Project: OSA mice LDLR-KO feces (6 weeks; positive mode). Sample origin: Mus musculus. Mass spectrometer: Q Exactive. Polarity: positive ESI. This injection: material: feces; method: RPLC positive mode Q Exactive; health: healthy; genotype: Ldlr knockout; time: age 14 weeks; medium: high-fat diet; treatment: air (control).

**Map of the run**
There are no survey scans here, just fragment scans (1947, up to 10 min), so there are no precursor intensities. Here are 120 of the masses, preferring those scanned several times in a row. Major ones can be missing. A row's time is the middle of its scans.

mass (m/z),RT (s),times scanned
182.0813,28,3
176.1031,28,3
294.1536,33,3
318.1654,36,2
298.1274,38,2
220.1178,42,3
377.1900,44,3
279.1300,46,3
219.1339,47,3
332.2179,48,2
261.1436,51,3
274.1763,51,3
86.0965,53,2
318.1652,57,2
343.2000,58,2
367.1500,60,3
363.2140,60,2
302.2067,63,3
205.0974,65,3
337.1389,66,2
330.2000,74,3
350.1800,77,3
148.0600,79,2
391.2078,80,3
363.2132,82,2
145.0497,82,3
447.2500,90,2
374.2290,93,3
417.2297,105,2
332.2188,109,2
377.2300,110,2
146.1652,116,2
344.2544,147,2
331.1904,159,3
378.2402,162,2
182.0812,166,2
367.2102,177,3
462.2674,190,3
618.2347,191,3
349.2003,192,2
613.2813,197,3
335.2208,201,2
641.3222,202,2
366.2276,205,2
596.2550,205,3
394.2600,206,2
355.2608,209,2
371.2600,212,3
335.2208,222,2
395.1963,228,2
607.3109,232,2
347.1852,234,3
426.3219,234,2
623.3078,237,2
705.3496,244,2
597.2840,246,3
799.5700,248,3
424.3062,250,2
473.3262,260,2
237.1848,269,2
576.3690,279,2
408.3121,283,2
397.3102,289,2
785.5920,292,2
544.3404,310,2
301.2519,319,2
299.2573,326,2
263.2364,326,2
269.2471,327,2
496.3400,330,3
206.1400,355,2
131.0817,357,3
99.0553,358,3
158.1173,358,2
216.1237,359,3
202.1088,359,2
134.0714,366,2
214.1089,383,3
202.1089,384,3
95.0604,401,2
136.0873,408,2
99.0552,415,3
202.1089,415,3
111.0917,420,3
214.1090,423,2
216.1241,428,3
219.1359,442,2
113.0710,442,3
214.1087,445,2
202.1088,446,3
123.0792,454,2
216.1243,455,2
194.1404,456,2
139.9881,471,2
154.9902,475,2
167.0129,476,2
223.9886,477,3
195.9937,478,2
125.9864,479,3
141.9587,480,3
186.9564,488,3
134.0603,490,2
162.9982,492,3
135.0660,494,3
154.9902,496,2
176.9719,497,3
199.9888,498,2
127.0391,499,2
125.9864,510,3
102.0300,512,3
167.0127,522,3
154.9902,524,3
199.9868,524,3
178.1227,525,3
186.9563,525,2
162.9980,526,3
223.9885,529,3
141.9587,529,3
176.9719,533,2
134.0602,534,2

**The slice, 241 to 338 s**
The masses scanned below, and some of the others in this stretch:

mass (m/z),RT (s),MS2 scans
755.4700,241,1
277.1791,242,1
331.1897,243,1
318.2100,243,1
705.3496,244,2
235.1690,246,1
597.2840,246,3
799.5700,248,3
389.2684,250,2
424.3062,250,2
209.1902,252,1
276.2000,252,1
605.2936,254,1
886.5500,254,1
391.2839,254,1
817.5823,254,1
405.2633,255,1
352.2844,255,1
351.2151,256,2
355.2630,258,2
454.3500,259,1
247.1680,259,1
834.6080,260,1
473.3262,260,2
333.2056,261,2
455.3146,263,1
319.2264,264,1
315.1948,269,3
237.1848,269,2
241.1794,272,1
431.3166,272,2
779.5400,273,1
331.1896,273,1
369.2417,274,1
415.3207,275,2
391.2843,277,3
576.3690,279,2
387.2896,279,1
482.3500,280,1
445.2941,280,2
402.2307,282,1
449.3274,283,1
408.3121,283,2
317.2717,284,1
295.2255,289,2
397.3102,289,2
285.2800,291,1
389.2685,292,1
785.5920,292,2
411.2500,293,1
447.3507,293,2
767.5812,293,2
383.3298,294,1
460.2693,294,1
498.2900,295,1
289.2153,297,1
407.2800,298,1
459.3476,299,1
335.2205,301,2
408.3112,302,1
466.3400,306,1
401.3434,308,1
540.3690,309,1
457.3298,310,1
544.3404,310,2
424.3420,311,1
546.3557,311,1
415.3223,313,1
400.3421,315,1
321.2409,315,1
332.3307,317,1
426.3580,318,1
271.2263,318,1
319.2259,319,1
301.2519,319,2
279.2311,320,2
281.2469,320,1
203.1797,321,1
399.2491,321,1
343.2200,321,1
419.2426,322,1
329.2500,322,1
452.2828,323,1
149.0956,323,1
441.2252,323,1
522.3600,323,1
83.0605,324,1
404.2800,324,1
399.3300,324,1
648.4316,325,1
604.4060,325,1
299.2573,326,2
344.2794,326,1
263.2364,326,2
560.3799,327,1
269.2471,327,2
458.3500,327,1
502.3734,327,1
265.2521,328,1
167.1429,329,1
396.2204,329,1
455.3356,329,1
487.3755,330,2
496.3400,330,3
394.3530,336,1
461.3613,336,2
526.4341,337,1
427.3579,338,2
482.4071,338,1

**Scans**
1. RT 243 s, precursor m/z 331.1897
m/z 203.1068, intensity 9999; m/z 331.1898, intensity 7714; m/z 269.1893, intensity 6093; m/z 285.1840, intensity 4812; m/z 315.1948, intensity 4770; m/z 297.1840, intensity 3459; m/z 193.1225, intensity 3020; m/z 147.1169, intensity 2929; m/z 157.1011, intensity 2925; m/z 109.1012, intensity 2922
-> Likely formula C20H26O4 ([M+H]+, ion C20H27O4+). Estimated probability 0.86.
Peaks: 109.1012 C8H13+ | 147.1169 C11H15+ | 157.1011 C12H13+ | 193.1225 C12H17O2+ | 203.1068 C13H15O2+ | 269.1893 C19H25O+ | 285.1840 C19H25O2+ | 331.1898 C20H27O4+ (precursor)
Chance of each structure for C20H26O4 [M+H]+: CC(C(=O)O)c1ccc2c(c1)CCC1C(C)(C(=O)O)CCCC21C: 0.11 | 15-Hydroxy-7-oxodehydroabietic acid, CC(C)(O)c1ccc2c(c1)C(=O)CC1C(C)(C(=O)O)CCCC21C: 0.06 | not listed: 0.83

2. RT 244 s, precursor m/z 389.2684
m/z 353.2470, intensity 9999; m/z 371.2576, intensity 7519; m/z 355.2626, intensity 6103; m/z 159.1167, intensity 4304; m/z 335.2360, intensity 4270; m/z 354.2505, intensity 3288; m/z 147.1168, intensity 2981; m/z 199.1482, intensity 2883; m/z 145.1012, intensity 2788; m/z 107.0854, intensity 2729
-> Ion formula C24H37O4+; adduct and structure open. Possibly formed in the source. Estimated probability 1.00.
Peaks: 107.0854 C8H11+ | 145.1012 C11H13+ | 147.1168 C11H15+ | 159.1167 C12H15+ | 199.1482 C15H19+ | 335.2360 C24H31O+ | 353.2470 C24H33O2+ | 371.2576 C24H35O3+

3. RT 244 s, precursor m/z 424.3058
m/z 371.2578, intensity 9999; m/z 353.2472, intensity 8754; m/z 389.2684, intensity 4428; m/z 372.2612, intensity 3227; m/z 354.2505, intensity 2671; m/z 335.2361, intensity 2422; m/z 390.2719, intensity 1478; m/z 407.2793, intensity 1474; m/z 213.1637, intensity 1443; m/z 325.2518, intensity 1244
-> [M+NH4]+ of C24H38O5; probably 3-alpha-7-beta-12-keto, CC(CCC(=O)O)C1CCC2C3C(O)CC4CC(O)CCC4(C)C3CC(=O)C12C or a near isomer. Estimated probability 0.84.
Peaks: 213.1637 C16H21+ | 325.2518 C23H33O+ | 335.2361 C24H31O+ | 353.2472 C24H33O2+ | 371.2578 C24H35O3+ | 389.2684 C24H37O4+ | 407.2793 C24H39O5+
Chance of each structure for C24H38O5 [M+NH4]+: 3-alpha-7-beta-12-keto, CC(CCC(=O)O)C1CCC2C3C(O)CC4CC(O)CCC4(C)C3CC(=O)C12C: 0.46 | CC(CCC(=O)O)C1CCC2C3C(=O)C(O)C4CC(O)CCC4(C)C3CCC12C: 0.05 | 3alpha,12beta-Dihydroxy-11-oxo-5beta-cholan-24-oic Acid, CC(CCC(=O)O)C1CCC2C3CCC4CC(O)CCC4(C)C3C(=O)C(O)C12C: 0.04 | CC(CCC(=O)O)C1CCC2C3OC(=O)CC4CC(O)CCC4(C)C3CCC12C: 0.03 | CC(CCC(=O)O)C1CC(=O)C2C3CCC4CC(O)CCC4(C)C3CC(O)C12C: 0.03 | not listed: 0.39

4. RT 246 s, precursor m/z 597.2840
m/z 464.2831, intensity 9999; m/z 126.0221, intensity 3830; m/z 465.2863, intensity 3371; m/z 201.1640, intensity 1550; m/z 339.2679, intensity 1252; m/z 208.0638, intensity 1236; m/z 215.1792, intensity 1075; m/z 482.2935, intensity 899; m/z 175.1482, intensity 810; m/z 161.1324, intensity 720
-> Taurochenodeoxycholic acid 3-sulfate, CC(CCC(=O)NCCS(=O)(=O)O)C1CCC2C3C(O)CC4CC(OS(=O)(=O)O)CCC4(C)C3CCC12C or a close isomer (C26H45NO9S2, [M+NH4]+). Estimated probability 0.91.
Peaks: 126.0221 C2H8NO3S+ | 161.1324 C12H17+ | 175.1482 C13H19+ | 201.1640 C15H21+ | 208.0638 C7H14NO4S+ | 215.1792 C16H23+ | 339.2679 C24H35O+ | 464.2831 C22H42NO9+
Chance of each structure for C26H45NO9S2 [M+NH4]+: Taurochenodeoxycholic acid 3-sulfate, CC(CCC(=O)NCCS(=O)(=O)O)C1CCC2C3C(O)CC4CC(OS(=O)(=O)O)CCC4(C)C3CCC12C: 0.38 | Taurochenodeoxycholic acid 7-sulfate, CC(CCC(=O)NCCS(=O)(=O)O)C1CCC2C3C(OS(=O)(=O)O)CC4CC(O)CCC4(C)C3CCC12C: 0.12 | taurodeoxycholic acid 3-sulfate, CC(CCC(=O)NCCS(=O)(=O)O)C1CCC2C3CCC4CC(OS(=O)(=O)O)CCC4(C)C3CC(O)C12C: 0.09 | not listed: 0.41

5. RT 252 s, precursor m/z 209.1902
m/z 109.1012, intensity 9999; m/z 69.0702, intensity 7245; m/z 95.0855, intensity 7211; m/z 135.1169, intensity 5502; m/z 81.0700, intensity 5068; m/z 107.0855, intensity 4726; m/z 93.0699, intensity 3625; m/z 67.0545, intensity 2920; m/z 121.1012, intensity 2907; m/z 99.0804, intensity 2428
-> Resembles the [M+H]+ spectrum of b-Caryophyllene oxide (C=C1CCC2OC2(C)CCC2C1CC2(C)C, m/z 221.1900); the precursor differs by -C. Likely C14H24O, observed as [M+H]+. Treat the relationship as a lead only.
Peaks: 67.0545 C5H7+ | 69.0702 C5H9+ | 81.0700 C6H9+ | 93.0699 C7H9+ | 95.0855 C7H11+ | 99.0804 C6H11O+ | 107.0855 C8H11+ | 109.1012 C8H13+ | 121.1012 C9H13+ | 135.1169 C10H15+

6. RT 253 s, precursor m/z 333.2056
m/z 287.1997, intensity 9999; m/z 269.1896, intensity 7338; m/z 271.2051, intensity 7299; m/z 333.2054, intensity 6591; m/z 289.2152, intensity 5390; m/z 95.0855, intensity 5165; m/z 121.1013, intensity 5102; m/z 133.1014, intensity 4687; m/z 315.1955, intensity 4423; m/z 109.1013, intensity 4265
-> Ion formula C20H29O4+; adduct and structure open. Estimated probability 1.00.
Peaks: 95.0855 C7H11+ | 109.1013 C8H13+ | 121.1013 C9H13+ | 133.1014 C10H13+ | 269.1896 C19H25O+ | 271.2051 C19H27O+ | 287.1997 C19H27O2+ | 289.2152 C19H29O2+ | 315.1955 C20H27O3+ | 333.2054 C20H29O4+ (precursor)

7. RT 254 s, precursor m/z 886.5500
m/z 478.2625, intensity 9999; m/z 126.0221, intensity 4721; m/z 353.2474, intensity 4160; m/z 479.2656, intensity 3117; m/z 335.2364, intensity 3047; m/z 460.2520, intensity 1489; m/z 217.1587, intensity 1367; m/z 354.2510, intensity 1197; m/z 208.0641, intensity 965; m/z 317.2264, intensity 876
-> No confident formula. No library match.

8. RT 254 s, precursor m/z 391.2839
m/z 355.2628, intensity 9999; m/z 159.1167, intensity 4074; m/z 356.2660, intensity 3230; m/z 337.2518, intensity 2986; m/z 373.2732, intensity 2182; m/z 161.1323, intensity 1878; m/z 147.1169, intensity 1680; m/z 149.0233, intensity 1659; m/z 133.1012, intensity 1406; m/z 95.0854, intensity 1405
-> Likely formula C24H38O4 ([M+H]+, ion C24H39O4+). Estimated probability 0.81. Likely class: Steroids and steroid derivatives.
Peaks: 95.0854 C7H11+ | 133.1012 C10H13+ | 147.1169 C11H15+ | 149.0233 C8H5O3+ | 159.1167 C12H15+ | 161.1323 C12H17+ | 337.2518 C24H33O+ | 355.2628 C24H35O2+ | 373.2732 C24H37O3+
Chance of each structure for C24H38O4 [M+H]+: 3beta,6beta-Dihydroxychol-4-en-24-oic Acid, CC(CCC(=O)O)C1CCC2C3CC(O)C4=CC(O)CCC4(C)C3CCC12C: 0.06 | 3beta,7beta-Dihydroxychol-5-en-24-oic Acid, CC(CCC(=O)O)C1CCC2C3C(O)C=C4CC(O)CCC4(C)C3CCC12C: 0.06 | not listed: 0.88

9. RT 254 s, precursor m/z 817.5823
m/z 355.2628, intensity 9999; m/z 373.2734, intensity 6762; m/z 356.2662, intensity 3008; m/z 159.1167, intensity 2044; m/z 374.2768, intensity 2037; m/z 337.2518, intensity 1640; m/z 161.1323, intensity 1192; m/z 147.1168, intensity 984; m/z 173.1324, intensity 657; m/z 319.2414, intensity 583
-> Ion formula C48H81O10+; adduct and structure open. Estimated probability 1.00.
Peaks: 147.1168 C11H15+ | 159.1167 C12H15+ | 161.1323 C12H17+ | 173.1324 C13H17+ | 319.2414 C24H31+ | 337.2518 C24H33O+ | 355.2628 C24H35O2+ | 373.2734 C24H37O3+

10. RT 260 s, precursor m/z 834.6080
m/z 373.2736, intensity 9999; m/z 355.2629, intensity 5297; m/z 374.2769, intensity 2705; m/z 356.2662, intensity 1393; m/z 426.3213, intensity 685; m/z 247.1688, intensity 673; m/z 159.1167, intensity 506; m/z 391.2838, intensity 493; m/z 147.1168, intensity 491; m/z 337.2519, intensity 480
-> Ion formula C48H84NO10+; adduct and structure open. Estimated probability 0.95.
Peaks: 147.1168 C11H15+ | 159.1167 C12H15+ | 247.1688 C16H23O2+ | 337.2519 C24H33O+ | 355.2629 C24H35O2+ | 373.2736 C24H37O3+ | 391.2838 C24H39O4+ | 426.3213 C24H44NO5+

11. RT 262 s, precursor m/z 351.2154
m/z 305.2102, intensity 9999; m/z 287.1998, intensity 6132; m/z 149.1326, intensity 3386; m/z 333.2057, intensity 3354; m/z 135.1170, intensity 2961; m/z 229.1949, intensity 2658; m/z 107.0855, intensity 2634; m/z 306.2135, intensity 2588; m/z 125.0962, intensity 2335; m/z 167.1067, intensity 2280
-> Likely formula C20H30O5 ([M+H]+, ion C20H31O5+). Estimated probability 0.95.
Peaks: 107.0855 C8H11+ | 125.0962 C8H13O+ | 135.1170 C10H15+ | 149.1326 C11H17+ | 167.1067 C10H15O2+ | 229.1949 C17H25+ | 287.1998 C19H27O2+ | 305.2102 C19H29O3+ | 333.2057 C20H29O4+

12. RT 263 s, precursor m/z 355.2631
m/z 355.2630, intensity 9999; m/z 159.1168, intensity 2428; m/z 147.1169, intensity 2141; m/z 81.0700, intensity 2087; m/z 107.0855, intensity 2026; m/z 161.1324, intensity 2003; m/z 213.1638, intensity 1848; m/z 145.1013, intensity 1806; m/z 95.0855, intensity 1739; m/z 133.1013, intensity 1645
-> Ion formula C24H35O2+; adduct and structure open. Possibly formed in the source. Estimated probability 1.00.
Peaks: 81.0700 C6H9+ | 95.0855 C7H11+ | 107.0855 C8H11+ | 133.1013 C10H13+ | 145.1013 C11H13+ | 147.1169 C11H15+ | 159.1168 C12H15+ | 161.1324 C12H17+ | 213.1638 C16H21+ | 355.2630 C24H35O2+ (precursor)

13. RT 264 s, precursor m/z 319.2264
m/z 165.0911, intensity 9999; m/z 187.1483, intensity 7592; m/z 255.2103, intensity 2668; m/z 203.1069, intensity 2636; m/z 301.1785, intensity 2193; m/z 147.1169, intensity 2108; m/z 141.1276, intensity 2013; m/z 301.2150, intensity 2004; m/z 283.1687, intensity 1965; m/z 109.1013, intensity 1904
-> Ion formula C20H31O3+; adduct and structure open. Estimated probability 1.00.
Peaks: 109.1013 C8H13+ | 141.1276 C9H17O+ | 147.1169 C11H15+ | 165.0911 C10H13O2+ | 187.1483 C14H19+ | 203.1069 C13H15O2+ | 255.2103 C19H27+ | 301.2150 C20H29O2+

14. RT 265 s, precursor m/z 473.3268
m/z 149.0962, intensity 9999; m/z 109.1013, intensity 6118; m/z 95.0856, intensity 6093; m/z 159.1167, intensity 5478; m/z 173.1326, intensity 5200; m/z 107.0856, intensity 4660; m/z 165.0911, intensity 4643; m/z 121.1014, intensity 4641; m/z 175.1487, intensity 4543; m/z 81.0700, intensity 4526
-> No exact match. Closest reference: Platanic acid, CC(=O)C1CCC2(C(=O)O)CCC3(C)C(CCC4C5(C)CCC(O)C(C)(C)C5CCC43C)C12 ([M+H]+ 459.3469), shifted by +13.9793 (+O -H2). Ion C29H45O5+, neutral C29H44O5. The formula is firmer than the structure.
Peaks: 81.0700 C6H9+ | 95.0856 C7H11+ | 107.0856 C8H11+ | 109.1013 C8H13+ | 121.1014 C9H13+ | 149.0962 C10H13O+ | 159.1167 C12H15+ | 173.1326 C13H17+ | 175.1487 C13H19+

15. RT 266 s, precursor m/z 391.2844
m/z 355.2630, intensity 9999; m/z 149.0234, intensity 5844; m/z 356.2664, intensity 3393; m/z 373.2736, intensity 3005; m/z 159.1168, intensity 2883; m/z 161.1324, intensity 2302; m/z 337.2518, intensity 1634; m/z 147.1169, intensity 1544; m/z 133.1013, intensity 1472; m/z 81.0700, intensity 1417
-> Ion formula C24H39O4+; adduct and structure open. Estimated probability 1.00.
Peaks: 81.0700 C6H9+ | 133.1013 C10H13+ | 147.1169 C11H15+ | 149.0234 C8H5O3+ | 159.1168 C12H15+ | 161.1324 C12H17+ | 337.2518 C24H33O+ | 355.2630 C24H35O2+ | 373.2736 C24H37O3+

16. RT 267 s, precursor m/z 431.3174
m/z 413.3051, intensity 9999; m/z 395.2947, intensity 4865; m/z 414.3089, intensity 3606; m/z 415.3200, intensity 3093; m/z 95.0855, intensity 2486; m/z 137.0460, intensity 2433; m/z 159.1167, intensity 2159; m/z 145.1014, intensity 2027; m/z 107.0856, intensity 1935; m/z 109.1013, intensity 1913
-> Ion formula C27H43O4+; adduct and structure open. Estimated probability 0.93.
Peaks: 95.0855 C7H11+ | 107.0856 C8H11+ | 109.1013 C8H13+ | 145.1014 C11H13+ | 159.1167 C12H15+ | 395.2947 C27H39O2+ | 413.3051 C27H41O3+

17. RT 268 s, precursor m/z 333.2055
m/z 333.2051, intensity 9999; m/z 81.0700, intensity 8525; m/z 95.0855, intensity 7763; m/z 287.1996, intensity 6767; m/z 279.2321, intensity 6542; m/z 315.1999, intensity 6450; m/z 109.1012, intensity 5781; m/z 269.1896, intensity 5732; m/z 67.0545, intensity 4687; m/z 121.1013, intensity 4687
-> Appears at about the same time as scan 11, and the two masses fit one molecule, C20H30O5, as [M+H]+ there and [M+H-H2O]+ here. The ion is then C20H29O4+.
Peaks: 67.0545 C5H7+ | 81.0700 C6H9+ | 95.0855 C7H11+ | 109.1012 C8H13+ | 121.1013 C9H13+ | 269.1896 C19H25O+ | 287.1996 C19H27O2+ | 333.2051 C20H29O4+ (precursor)

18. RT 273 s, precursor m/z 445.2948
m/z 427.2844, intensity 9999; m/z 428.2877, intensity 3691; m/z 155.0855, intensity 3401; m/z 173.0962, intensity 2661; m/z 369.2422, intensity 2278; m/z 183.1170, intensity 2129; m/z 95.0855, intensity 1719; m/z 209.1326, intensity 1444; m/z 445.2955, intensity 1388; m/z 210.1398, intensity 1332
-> Ion formula C27H41O5+; adduct and structure open. Estimated probability 1.00.
Peaks: 95.0855 C7H11+ | 155.0855 C12H11+ | 173.0962 C12H13O+ | 183.1170 C14H15+ | 209.1326 C16H17+ | 210.1398 C16H18+• | 369.2422 C24H33O3+ | 427.2844 C27H39O4+ | 445.2955 C27H41O5+ (precursor)

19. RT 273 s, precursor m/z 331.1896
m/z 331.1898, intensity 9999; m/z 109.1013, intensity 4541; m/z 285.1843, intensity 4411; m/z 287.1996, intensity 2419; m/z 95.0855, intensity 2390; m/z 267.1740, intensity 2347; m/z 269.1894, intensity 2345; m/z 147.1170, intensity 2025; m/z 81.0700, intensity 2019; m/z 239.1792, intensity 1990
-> Ion formula C20H27O4+; adduct and structure open. Estimated probability 0.99.
Peaks: 81.0700 C6H9+ | 95.0855 C7H11+ | 109.1013 C8H13+ | 147.1170 C11H15+ | 239.1792 C18H23+ | 267.1740 C19H23O+ | 269.1894 C19H25O+ | 285.1843 C19H25O2+ | 287.1996 C19H27O2+ | 331.1898 C20H27O4+ (precursor)

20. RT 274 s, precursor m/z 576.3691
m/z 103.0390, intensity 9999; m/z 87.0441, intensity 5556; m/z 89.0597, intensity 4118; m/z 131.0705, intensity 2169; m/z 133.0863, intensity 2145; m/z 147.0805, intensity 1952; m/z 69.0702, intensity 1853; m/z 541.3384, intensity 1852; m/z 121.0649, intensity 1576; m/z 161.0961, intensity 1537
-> Likely formula C29H50O10 ([M+NH4]+, ion C29H54NO10+). Estimated probability 0.91.
Peaks: 69.0702 C5H9+ | 87.0441 C4H7O2+ | 89.0597 C4H9O2+ | 103.0390 C4H7O3+ | 121.0649 C8H9O+ | 131.0705 C6H11O3+ | 133.0863 C6H13O3+ | 147.0805 C10H11O+ | 161.0961 C11H13O+ | 541.3384 C29H49O9+

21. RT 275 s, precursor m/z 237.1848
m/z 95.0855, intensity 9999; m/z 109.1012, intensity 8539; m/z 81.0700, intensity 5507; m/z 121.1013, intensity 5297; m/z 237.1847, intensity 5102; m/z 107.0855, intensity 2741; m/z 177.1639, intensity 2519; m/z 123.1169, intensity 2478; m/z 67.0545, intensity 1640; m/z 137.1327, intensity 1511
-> Ion formula C15H25O2+; adduct and structure open. Estimated probability 1.00.
Peaks: 67.0545 C5H7+ | 81.0700 C6H9+ | 95.0855 C7H11+ | 107.0855 C8H11+ | 109.1012 C8H13+ | 121.1013 C9H13+ | 123.1169 C9H15+ | 137.1327 C10H17+ | 177.1639 C13H21+ | 237.1847 C15H25O2+ (precursor)

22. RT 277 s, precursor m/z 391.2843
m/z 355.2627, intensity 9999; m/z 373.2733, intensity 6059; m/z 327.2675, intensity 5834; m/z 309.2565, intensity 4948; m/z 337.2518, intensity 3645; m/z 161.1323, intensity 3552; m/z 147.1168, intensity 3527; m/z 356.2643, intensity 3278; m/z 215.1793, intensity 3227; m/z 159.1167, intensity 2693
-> Neutral formula C24H38O4 ([M+H]+); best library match 12-Ketolithocholic acid, SMILES CC(CCC(=O)O)C1CCC2C3CCC4CC(O)CCC4(C)C3CC(=O)C12C. Isomers are not excluded.
Peaks: 147.1168 C11H15+ | 159.1167 C12H15+ | 161.1323 C12H17+ | 215.1793 C16H23+ | 309.2565 C23H33+ | 327.2675 C23H35O+ | 337.2518 C24H33O+ | 355.2627 C24H35O2+ | 373.2733 C24H37O3+

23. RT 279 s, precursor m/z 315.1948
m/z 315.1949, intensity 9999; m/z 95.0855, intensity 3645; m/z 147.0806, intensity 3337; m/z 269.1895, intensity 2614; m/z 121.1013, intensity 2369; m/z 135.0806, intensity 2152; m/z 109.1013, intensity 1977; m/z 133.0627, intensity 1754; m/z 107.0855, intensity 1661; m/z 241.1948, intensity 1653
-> Ion formula C20H27O3+; adduct and structure open. Estimated probability 1.00.
Peaks: 95.0855 C7H11+ | 107.0855 C8H11+ | 109.1013 C8H13+ | 121.1013 C9H13+ | 135.0806 C9H11O+ | 147.0806 C10H11O+ | 241.1948 C18H25+ | 269.1895 C19H25O+ | 315.1949 C20H27O3+ (precursor)

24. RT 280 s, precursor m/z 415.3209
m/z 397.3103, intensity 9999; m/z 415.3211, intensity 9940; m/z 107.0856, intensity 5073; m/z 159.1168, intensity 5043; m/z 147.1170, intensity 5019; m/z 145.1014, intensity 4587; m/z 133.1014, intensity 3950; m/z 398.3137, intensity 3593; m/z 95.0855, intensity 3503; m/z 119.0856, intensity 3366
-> Ion formula C27H43O3+; adduct and structure open. Estimated probability 1.00. Likely class: Steroids and steroid derivatives.
Peaks: 95.0855 C7H11+ | 107.0856 C8H11+ | 119.0856 C9H11+ | 133.1014 C10H13+ | 145.1014 C11H13+ | 147.1170 C11H15+ | 159.1168 C12H15+ | 397.3103 C27H41O2+ | 415.3211 C27H43O3+ (precursor)

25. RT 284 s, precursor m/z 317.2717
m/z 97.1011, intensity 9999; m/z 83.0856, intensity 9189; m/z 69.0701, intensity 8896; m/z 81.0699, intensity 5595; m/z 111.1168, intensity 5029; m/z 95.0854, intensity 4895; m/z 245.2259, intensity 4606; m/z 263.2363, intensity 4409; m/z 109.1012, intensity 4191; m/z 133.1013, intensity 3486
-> By mass alone: 111.1168 C8H15+, 109.1012 C8H13+, 97.1011 C7H13+, 95.0854 C7H11+, 83.0856 C6H11+, 81.0699 C6H9+, 69.0701 C5H9+. No confident formula. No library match.

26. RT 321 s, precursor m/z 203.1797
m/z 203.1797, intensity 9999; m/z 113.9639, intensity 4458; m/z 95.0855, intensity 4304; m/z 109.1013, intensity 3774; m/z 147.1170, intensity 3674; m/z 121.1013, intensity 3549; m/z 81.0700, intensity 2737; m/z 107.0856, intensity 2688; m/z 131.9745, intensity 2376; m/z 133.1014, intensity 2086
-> Ion formula C15H23+; adduct and structure open. Estimated probability 1.00.
Peaks: 81.0700 C6H9+ | 95.0855 C7H11+ | 107.0856 C8H11+ | 109.1013 C8H13+ | 121.1013 C9H13+ | 133.1014 C10H13+ | 147.1170 C11H15+ | 203.1797 C15H23+ (precursor)

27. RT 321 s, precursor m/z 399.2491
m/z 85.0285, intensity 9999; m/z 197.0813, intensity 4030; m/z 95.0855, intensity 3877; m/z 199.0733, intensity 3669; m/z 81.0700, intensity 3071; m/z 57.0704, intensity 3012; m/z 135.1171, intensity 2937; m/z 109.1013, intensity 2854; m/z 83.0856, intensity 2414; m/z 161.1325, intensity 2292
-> [M+H]+ of C18H39O7P, probably Tri(butoxyethyl)phosphate, CCCCOCCOP(=O)(OCCOCCCC)OCCOCCCC. Estimated probability 0.84.
Peaks: 57.0704 C4H9+ (*CCCC) | 81.0700 C6H9+ | 83.0856 C6H11+ | 85.0285 C4H5O2+ | 95.0855 C7H11+ | 109.1013 C8H13+ | 135.1171 C10H15+ | 161.1325 C12H17+ | 197.0813 C10H13O4+ | 199.0733 C6H16O5P+
Chance of each structure for C18H39O7P [M+H]+: Tri(butoxyethyl)phosphate, CCCCOCCOP(=O)(OCCOCCCC)OCCOCCCC: 0.84 | not listed: 0.16

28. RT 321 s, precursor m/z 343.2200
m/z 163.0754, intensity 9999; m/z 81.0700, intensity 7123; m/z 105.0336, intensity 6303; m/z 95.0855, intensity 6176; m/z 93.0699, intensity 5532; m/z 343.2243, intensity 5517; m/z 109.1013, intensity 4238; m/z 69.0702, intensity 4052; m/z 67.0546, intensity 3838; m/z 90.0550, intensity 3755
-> By mass alone: 109.1013 C8H13+, 95.0855 C7H11+, 93.0699 C7H9+, 90.0550 C3H8NO2+, 81.0700 C6H9+, 69.0702 C5H9+, 67.0546 C5H7+. No confident formula. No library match.

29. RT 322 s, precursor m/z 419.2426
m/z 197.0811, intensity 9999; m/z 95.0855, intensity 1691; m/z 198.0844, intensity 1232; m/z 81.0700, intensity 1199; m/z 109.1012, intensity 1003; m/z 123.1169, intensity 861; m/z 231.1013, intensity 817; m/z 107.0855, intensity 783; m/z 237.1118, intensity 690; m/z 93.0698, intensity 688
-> Likely formula C24H34O6 ([M+H]+, ion C24H35O6+). Estimated probability 0.83. Likely class: Prenol lipids.
Peaks: 81.0700 C6H9+ | 93.0698 C7H9+ | 95.0855 C7H11+ | 107.0855 C8H11+ | 109.1012 C8H13+ | 123.1169 C9H15+ | 197.0811 C10H13O4+ | 231.1013 C14H15O3+ | 237.1118 C13H17O4+
Chance of each structure for C24H34O6 [M+H]+: COC1=C(OC)C(=O)C(CC=C(C)CCC=C(C)CCCC(C)C(=O)O)=C(C)C1=O (in silico): 0.11 | not listed: 0.89

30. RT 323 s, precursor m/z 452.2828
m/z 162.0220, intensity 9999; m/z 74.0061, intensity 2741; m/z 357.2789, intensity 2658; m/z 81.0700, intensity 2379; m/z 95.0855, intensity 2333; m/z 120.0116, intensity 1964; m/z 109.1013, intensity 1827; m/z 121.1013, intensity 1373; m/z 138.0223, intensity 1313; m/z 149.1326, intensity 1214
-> [M+H]+ of C25H41NO4S; best candidate, uncertain: CC(=O)NC(CS(=O)CC=C(C)CCC=C(C)CCC=C(C)CCC=C(C)C)C(=O)O. Estimated probability 0.51.
Peaks: 74.0061 C2H4NS+ | 81.0700 C6H9+ | 95.0855 C7H11+ | 109.1013 C8H13+ | 120.0116 C3H6NO2S+ | 121.1013 C9H13+ | 138.0223 C3H8NO3S+ | 149.1326 C11H17+ | 162.0220 C5H8NO3S+ | 357.2789 C24H37O2+
Chance of each structure for C25H41NO4S [M+H]+: CC(=O)NC(CS(=O)CC=C(C)CCC=C(C)CCC=C(C)CCC=C(C)C)C(=O)O: 0.51 | not listed: 0.49

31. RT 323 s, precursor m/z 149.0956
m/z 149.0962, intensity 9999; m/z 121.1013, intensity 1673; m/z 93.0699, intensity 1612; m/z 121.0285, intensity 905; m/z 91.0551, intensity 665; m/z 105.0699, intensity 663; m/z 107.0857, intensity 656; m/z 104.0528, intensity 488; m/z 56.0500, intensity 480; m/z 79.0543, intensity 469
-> Ion formula C10H13O+; adduct and structure open. A better scan would help confirm this. Estimated probability 0.92.
Peaks: 79.0543 C6H7+ | 91.0551 C7H7+ | 93.0699 C7H9+ | 105.0699 C8H9+ | 107.0857 C8H11+ | 121.1013 C9H13+ | 149.0962 C10H13O+ (precursor)

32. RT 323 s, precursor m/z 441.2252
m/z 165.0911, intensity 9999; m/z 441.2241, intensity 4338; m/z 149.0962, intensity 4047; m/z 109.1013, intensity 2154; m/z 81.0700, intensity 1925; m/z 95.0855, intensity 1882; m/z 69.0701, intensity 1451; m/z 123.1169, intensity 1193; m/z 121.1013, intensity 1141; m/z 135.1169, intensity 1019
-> Comes out with scan 29, and the two masses fit one molecule, C24H34O6, as [M+H]+ there and [M+Na]+ here. The ion is then C24H34NaO6+.
Peaks: 69.0701 C5H9+ | 81.0700 C6H9+ | 95.0855 C7H11+ | 109.1013 C8H13+ | 121.1013 C9H13+ | 123.1169 C9H15+ | 135.1169 C10H15+ | 149.0962 C10H13O+ | 165.0911 C10H13O2+ | 441.2241 C24H34NaO6+ (precursor)

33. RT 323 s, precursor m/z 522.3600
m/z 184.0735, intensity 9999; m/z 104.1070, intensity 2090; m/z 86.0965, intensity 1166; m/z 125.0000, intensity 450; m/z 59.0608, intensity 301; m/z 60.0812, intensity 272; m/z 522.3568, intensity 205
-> By mass alone: 104.1070 C5H14NO+, 86.0965 C5H12N+. Commonly read as 104.1070 (choline), though other structures fit. No confident formula. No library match.

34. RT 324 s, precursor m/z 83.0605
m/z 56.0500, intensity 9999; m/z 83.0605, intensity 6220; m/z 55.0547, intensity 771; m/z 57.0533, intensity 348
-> Likely formula C4H6N2 ([M+H]+, ion C4H7N2+). Estimated probability 0.83.
Peaks: 56.0500 C3H6N+ | 83.0605 C4H7N2+ (precursor)
Chance of each structure for C4H6N2 [M+H]+: Fomepizole, Cc1cn[nH]c1: 0.29 | 4-methylimidazole, Cc1cnc[nH]1: 0.08 | 1-Methylimidazole, Cn1ccnc1: 0.08 | 2-Methylimidazole, Cc1ncc[nH]1: 0.04 | not listed: 0.51

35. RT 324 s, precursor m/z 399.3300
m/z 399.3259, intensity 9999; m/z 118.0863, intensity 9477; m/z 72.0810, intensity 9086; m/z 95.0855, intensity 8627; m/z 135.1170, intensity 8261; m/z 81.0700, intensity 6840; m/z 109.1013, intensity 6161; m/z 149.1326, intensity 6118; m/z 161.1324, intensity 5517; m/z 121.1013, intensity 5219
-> By mass alone: 161.1324 C12H17+, 149.1326 C11H17+, 135.1170 C10H15+, 121.1013 C9H13+, 118.0863 C5H12NO2+, 109.1013 C8H13+, 95.0855 C7H11+, 81.0700 C6H9+, 72.0810 C4H10N+. No confident formula. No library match.

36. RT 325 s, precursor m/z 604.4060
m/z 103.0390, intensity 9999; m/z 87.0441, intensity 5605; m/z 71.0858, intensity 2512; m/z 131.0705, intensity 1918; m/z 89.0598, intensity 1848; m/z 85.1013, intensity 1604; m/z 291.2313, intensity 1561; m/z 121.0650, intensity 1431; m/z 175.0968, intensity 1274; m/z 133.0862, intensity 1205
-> Tentatively CCCCCCCCCc1ccc(OCCOCCOCCOCCOCCOCCOCCOCC(=O)O)cc1 or a related isomer (C31H54O10, [M+NH4]+). Estimated probability 0.52.
Peaks: 71.0858 C5H11+ | 85.1013 C6H13+ | 87.0441 C4H7O2+ | 89.0598 C4H9O2+ | 103.0390 C4H7O3+ | 121.0650 C8H9O+ | 131.0705 C6H11O3+ | 133.0862 C6H13O3+ | 175.0968 C8H15O4+ | 291.2313 C19H31O2+
Chance of each structure for C31H54O10 [M+NH4]+: CCCCCCCCCc1ccc(OCCOCCOCCOCCOCCOCCOCCOCC(=O)O)cc1: 0.39 | CCC(C)CCC(CC)c1ccc(OCCOCCOCCOCCOCCOCCOCCOCC(=O)O)cc1: 0.05 | CCCCCCC(C)(C)c1ccc(OCCOCCOCCOCCOCCOCCOCCOCC(=O)O)cc1 (in silico): 0.03 | not listed: 0.53

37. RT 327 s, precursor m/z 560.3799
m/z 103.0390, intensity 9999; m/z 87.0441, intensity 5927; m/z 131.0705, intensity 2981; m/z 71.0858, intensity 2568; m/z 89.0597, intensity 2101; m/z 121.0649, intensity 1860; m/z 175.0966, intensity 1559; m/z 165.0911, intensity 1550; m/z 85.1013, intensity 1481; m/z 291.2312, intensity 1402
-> Tentatively CCCCCCCCCc1ccc(OCCOCCOCCOCCOCCOCCOCC(=O)O)cc1 or a related isomer (C29H50O9, [M+NH4]+). Estimated probability 0.52.
Peaks: 71.0858 C5H11+ | 85.1013 C6H13+ | 87.0441 C4H7O2+ | 89.0597 C4H9O2+ | 103.0390 C4H7O3+ | 121.0649 C8H9O+ | 131.0705 C6H11O3+ | 165.0911 C10H13O2+ | 175.0966 C8H15O4+ | 291.2312 C19H31O2+
Chance of each structure for C29H50O9 [M+NH4]+: CCCCCCCCCc1ccc(OCCOCCOCCOCCOCCOCCOCC(=O)O)cc1: 0.36 | CCC(C)CCC(CC)c1ccc(OCCOCCOCCOCCOCCOCCOCC(=O)O)cc1: 0.08 | not listed: 0.56

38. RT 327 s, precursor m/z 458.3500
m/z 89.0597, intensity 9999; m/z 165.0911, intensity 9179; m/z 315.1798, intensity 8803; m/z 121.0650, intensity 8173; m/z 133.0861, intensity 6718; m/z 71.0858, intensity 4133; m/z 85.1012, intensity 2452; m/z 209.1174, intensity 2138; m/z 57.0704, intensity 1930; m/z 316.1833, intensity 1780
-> Likely formula C25H44O6 ([M+NH4]+, ion C25H48NO6+). Estimated probability 0.97.
Peaks: 57.0704 C4H9+ | 71.0858 C5H11+ | 85.1012 C6H13+ | 121.0650 C8H9O+ | 165.0911 C10H13O2+ | 209.1174 C12H17O3+ | 315.1798 C16H27O6+
Chance of each structure for C25H44O6 [M+NH4]+: CCCCCCC(C)(C)c1ccc(OCCOCCOCCOCCOCCO)cc1: 0.28 | CCCCCCCCCc1ccc(OCCOCCOCCOCCOCCO)cc1: 0.14 | not listed: 0.58

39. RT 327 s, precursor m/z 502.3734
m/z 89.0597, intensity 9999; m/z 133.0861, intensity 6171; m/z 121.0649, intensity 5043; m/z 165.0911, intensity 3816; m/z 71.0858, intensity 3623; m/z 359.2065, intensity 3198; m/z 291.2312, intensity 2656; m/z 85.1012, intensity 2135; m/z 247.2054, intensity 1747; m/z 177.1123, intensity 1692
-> Likely formula C27H48O7 ([M+NH4]+, ion C27H52NO7+). Estimated probability 0.97. Likely class: Benzene and substituted derivatives.
Peaks: 71.0858 C5H11+ | 85.1012 C6H13+ | 121.0649 C8H9O+ | 165.0911 C10H13O2+ | 247.2054 C17H27O+ | 359.2065 C18H31O7+
Chance of each structure for C27H48O7 [M+NH4]+: CCCCCCC(C)(C)c1ccc(OCCOCCOCCOCCOCCOCCO)cc1: 0.21 | CCCCCCCCCc1ccc(OCCOCCOCCOCCOCCOCCO)cc1: 0.14 | not listed: 0.65

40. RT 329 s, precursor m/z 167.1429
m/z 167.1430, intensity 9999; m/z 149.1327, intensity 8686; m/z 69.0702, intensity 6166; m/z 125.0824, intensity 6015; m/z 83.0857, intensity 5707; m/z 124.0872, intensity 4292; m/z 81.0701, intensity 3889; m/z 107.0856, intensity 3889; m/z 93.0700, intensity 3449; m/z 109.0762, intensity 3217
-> Neutral losses: H2O to 149.1327. By mass alone: 149.1327 C11H17+, 109.0762 C6H9N2+, 107.0856 C8H11+, 93.0700 C7H9+, 83.0857 C6H11+, 81.0701 C6H9+, 69.0702 C5H9+. No confident formula. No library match.

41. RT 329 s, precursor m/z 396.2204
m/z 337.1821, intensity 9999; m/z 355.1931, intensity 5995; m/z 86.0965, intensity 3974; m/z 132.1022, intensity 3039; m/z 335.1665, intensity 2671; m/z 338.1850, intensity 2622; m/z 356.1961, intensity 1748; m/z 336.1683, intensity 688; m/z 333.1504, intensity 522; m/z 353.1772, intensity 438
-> Formula candidates: C21H34NO4S+, score 0.69. If right, neutral C21H33NO4S, [M+H]+. Under C21H34NO4S+: fragment formulas: 355.1931 C19H31O4S+, 353.1772 C19H29O4S+, 337.1821 C19H29O3S+, 335.1665 C19H27O3S+, 333.1504 C19H25O3S+, 132.1022 C6H14NO2+, 86.0965 C5H12N+. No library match.

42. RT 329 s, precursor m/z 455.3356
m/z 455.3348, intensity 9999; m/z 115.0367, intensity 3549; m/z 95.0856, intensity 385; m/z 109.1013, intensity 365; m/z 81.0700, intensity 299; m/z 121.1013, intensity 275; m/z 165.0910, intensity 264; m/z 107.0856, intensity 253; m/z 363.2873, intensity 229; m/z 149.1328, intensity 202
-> Best ion formula, uncertain: C24H48NaO6+. A better scan would help confirm this. Estimated probability 0.71.
Peaks: 81.0700 C6H9+ | 95.0856 C7H11+ | 107.0856 C8H11+ | 109.1013 C8H13+ | 115.0367 C3H8NaO3+ | 121.1013 C9H13+ | 149.1328 C11H17+ | 165.0910 C10H13O2+ | 455.3348 C24H48NaO6+ (precursor)

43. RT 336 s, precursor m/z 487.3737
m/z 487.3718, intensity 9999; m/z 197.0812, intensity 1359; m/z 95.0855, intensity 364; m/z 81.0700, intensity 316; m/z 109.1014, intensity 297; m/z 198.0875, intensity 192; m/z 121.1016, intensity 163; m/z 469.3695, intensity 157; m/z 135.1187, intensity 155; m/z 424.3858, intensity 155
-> By mass alone: 121.1016 C9H13+, 109.1014 C8H13+, 95.0855 C7H11+, 81.0700 C6H9+. No confident formula. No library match.

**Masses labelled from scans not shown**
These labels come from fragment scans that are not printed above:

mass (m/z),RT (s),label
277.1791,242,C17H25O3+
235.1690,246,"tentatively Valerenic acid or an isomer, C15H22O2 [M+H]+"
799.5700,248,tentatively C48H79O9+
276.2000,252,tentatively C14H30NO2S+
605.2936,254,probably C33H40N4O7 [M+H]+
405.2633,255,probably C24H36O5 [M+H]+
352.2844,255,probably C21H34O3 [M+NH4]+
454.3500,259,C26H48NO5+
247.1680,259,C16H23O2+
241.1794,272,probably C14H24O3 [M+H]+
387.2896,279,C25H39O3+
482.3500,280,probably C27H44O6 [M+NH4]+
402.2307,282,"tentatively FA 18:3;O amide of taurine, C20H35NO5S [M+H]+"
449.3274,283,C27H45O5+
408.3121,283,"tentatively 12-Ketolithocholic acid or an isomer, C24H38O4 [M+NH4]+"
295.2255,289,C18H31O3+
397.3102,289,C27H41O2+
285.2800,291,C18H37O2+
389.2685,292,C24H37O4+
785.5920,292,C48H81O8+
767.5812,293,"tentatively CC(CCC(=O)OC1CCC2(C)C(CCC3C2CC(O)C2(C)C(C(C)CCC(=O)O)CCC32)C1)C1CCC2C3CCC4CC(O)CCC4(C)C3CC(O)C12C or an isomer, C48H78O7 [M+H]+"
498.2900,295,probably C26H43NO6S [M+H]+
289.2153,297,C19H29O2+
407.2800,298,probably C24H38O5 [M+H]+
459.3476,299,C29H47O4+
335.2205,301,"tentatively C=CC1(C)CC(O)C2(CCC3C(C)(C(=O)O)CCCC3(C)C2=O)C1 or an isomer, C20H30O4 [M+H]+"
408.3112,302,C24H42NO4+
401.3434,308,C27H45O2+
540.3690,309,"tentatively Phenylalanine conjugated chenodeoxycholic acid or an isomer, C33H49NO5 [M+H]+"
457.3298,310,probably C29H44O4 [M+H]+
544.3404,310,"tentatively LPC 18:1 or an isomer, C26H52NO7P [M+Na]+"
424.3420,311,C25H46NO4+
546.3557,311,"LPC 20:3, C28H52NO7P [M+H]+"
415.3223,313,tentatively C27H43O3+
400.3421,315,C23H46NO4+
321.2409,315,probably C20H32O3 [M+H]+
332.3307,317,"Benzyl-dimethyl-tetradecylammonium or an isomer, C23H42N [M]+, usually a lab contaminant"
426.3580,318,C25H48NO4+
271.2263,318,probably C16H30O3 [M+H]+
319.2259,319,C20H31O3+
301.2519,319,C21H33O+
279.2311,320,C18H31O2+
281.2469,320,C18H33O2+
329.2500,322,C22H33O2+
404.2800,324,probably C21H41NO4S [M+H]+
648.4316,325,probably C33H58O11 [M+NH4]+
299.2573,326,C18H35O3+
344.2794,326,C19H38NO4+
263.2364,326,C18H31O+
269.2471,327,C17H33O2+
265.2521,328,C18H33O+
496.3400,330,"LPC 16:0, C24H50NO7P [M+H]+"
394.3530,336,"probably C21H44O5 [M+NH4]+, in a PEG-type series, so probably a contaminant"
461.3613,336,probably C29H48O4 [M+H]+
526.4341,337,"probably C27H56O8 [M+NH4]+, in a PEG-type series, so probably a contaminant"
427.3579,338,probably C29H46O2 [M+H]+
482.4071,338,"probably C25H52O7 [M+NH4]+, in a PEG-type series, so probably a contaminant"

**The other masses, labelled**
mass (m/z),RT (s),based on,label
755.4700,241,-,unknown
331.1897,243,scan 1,probably C20H26O4 [M+H]+
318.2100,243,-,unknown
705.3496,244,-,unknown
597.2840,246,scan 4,"Taurochenodeoxycholic acid 3-sulfate or an isomer, C26H45NO9S2 [M+NH4]+"
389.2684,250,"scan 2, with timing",probably [M+H-H2O]+ of the molecule that gives 424.3062 (likely 3-alpha-7-beta-12-keto or an isomer)
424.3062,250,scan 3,"likely 3-alpha-7-beta-12-keto or an isomer, C24H38O5 [M+NH4]+"
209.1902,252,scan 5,probably C14H24O [M+H]+
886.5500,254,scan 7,unknown
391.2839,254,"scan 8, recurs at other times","probably C24H38O4 [M+H]+ (perhaps background, or a peak's tail)"
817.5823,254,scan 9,C48H81O10+
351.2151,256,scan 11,probably C20H30O5 [M+H]+
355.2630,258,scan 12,C24H35O2+
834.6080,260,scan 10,C48H84NO10+
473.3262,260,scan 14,probably C29H44O5 [M+H]+
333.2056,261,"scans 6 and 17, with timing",probably [M+H-H2O]+ of the molecule that gives 351.2151 (C20H30O5)
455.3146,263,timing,probably [M+H-H2O]+ of the molecule that gives 473.3262 (C29H44O5)
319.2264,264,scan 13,C20H31O3+
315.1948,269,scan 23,C20H27O3+
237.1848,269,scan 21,C15H25O2+
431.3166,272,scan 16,C27H43O4+
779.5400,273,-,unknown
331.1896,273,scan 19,C20H27O4+
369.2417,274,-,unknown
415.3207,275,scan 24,C27H43O3+
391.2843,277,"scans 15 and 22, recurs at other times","putatively 12-Ketolithocholic acid, C24H38O4 [M+H]+ (perhaps background, or a peak's tail)"
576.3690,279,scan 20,probably C29H50O10 [M+NH4]+
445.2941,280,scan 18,C27H41O5+
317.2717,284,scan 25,unknown
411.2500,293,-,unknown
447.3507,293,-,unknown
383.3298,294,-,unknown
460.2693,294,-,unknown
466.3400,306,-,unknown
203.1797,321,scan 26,C15H23+
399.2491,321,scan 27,"likely Tri(butoxyethyl)phosphate, C18H39O7P [M+H]+, usually a lab contaminant"
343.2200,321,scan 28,unknown
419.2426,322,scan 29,probably C24H34O6 [M+H]+
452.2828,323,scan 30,"tentatively CC(=O)NC(CS(=O)CC=C(C)CCC=C(C)CCC=C(C)CCC=C(C)C)C(=O)O, C25H41NO4S [M+H]+"
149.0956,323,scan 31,probably C10H13O+
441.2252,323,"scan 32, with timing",probably [M+Na]+ of the molecule that gives 419.2426 (C24H34O6)
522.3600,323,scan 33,unknown
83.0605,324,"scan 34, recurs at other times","probably C4H6N2 [M+H]+ (perhaps background, or a peak's tail)"
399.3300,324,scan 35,unknown
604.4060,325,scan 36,"tentatively CCCCCCCCCc1ccc(OCCOCCOCCOCCOCCOCCOCCOCC(=O)O)cc1 or an isomer, C31H54O10 [M+NH4]+, usually a lab contaminant"
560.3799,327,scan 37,"tentatively CCCCCCCCCc1ccc(OCCOCCOCCOCCOCCOCCOCC(=O)O)cc1 or an isomer, C29H50O9 [M+NH4]+, usually a lab contaminant"
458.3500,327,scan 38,probably C25H44O6 [M+NH4]+
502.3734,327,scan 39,probably C27H48O7 [M+NH4]+
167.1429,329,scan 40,unknown
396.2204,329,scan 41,unknown
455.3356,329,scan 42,tentatively C24H48NaO6+
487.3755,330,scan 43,unknown

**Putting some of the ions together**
- At 250 s, 2 masses probably come from one molecule, likely 3-alpha-7-beta-12-keto or an isomer (C24H38O5): 424.3062 [M+NH4]+ and 389.2684 [M+H-H2O]+.
- At 256 s, 2 masses probably come from one molecule, C20H30O5: 351.2151 [M+H]+ and 333.2056 [M+H-H2O]+.
- At 260 s, 2 masses probably come from one molecule, C29H44O5: 473.3262 [M+H]+ and 455.3146 [M+H-H2O]+.
- At 322 s, 2 masses probably come from one molecule, C24H34O6: 419.2426 [M+H]+ and 441.2252 [M+Na]+.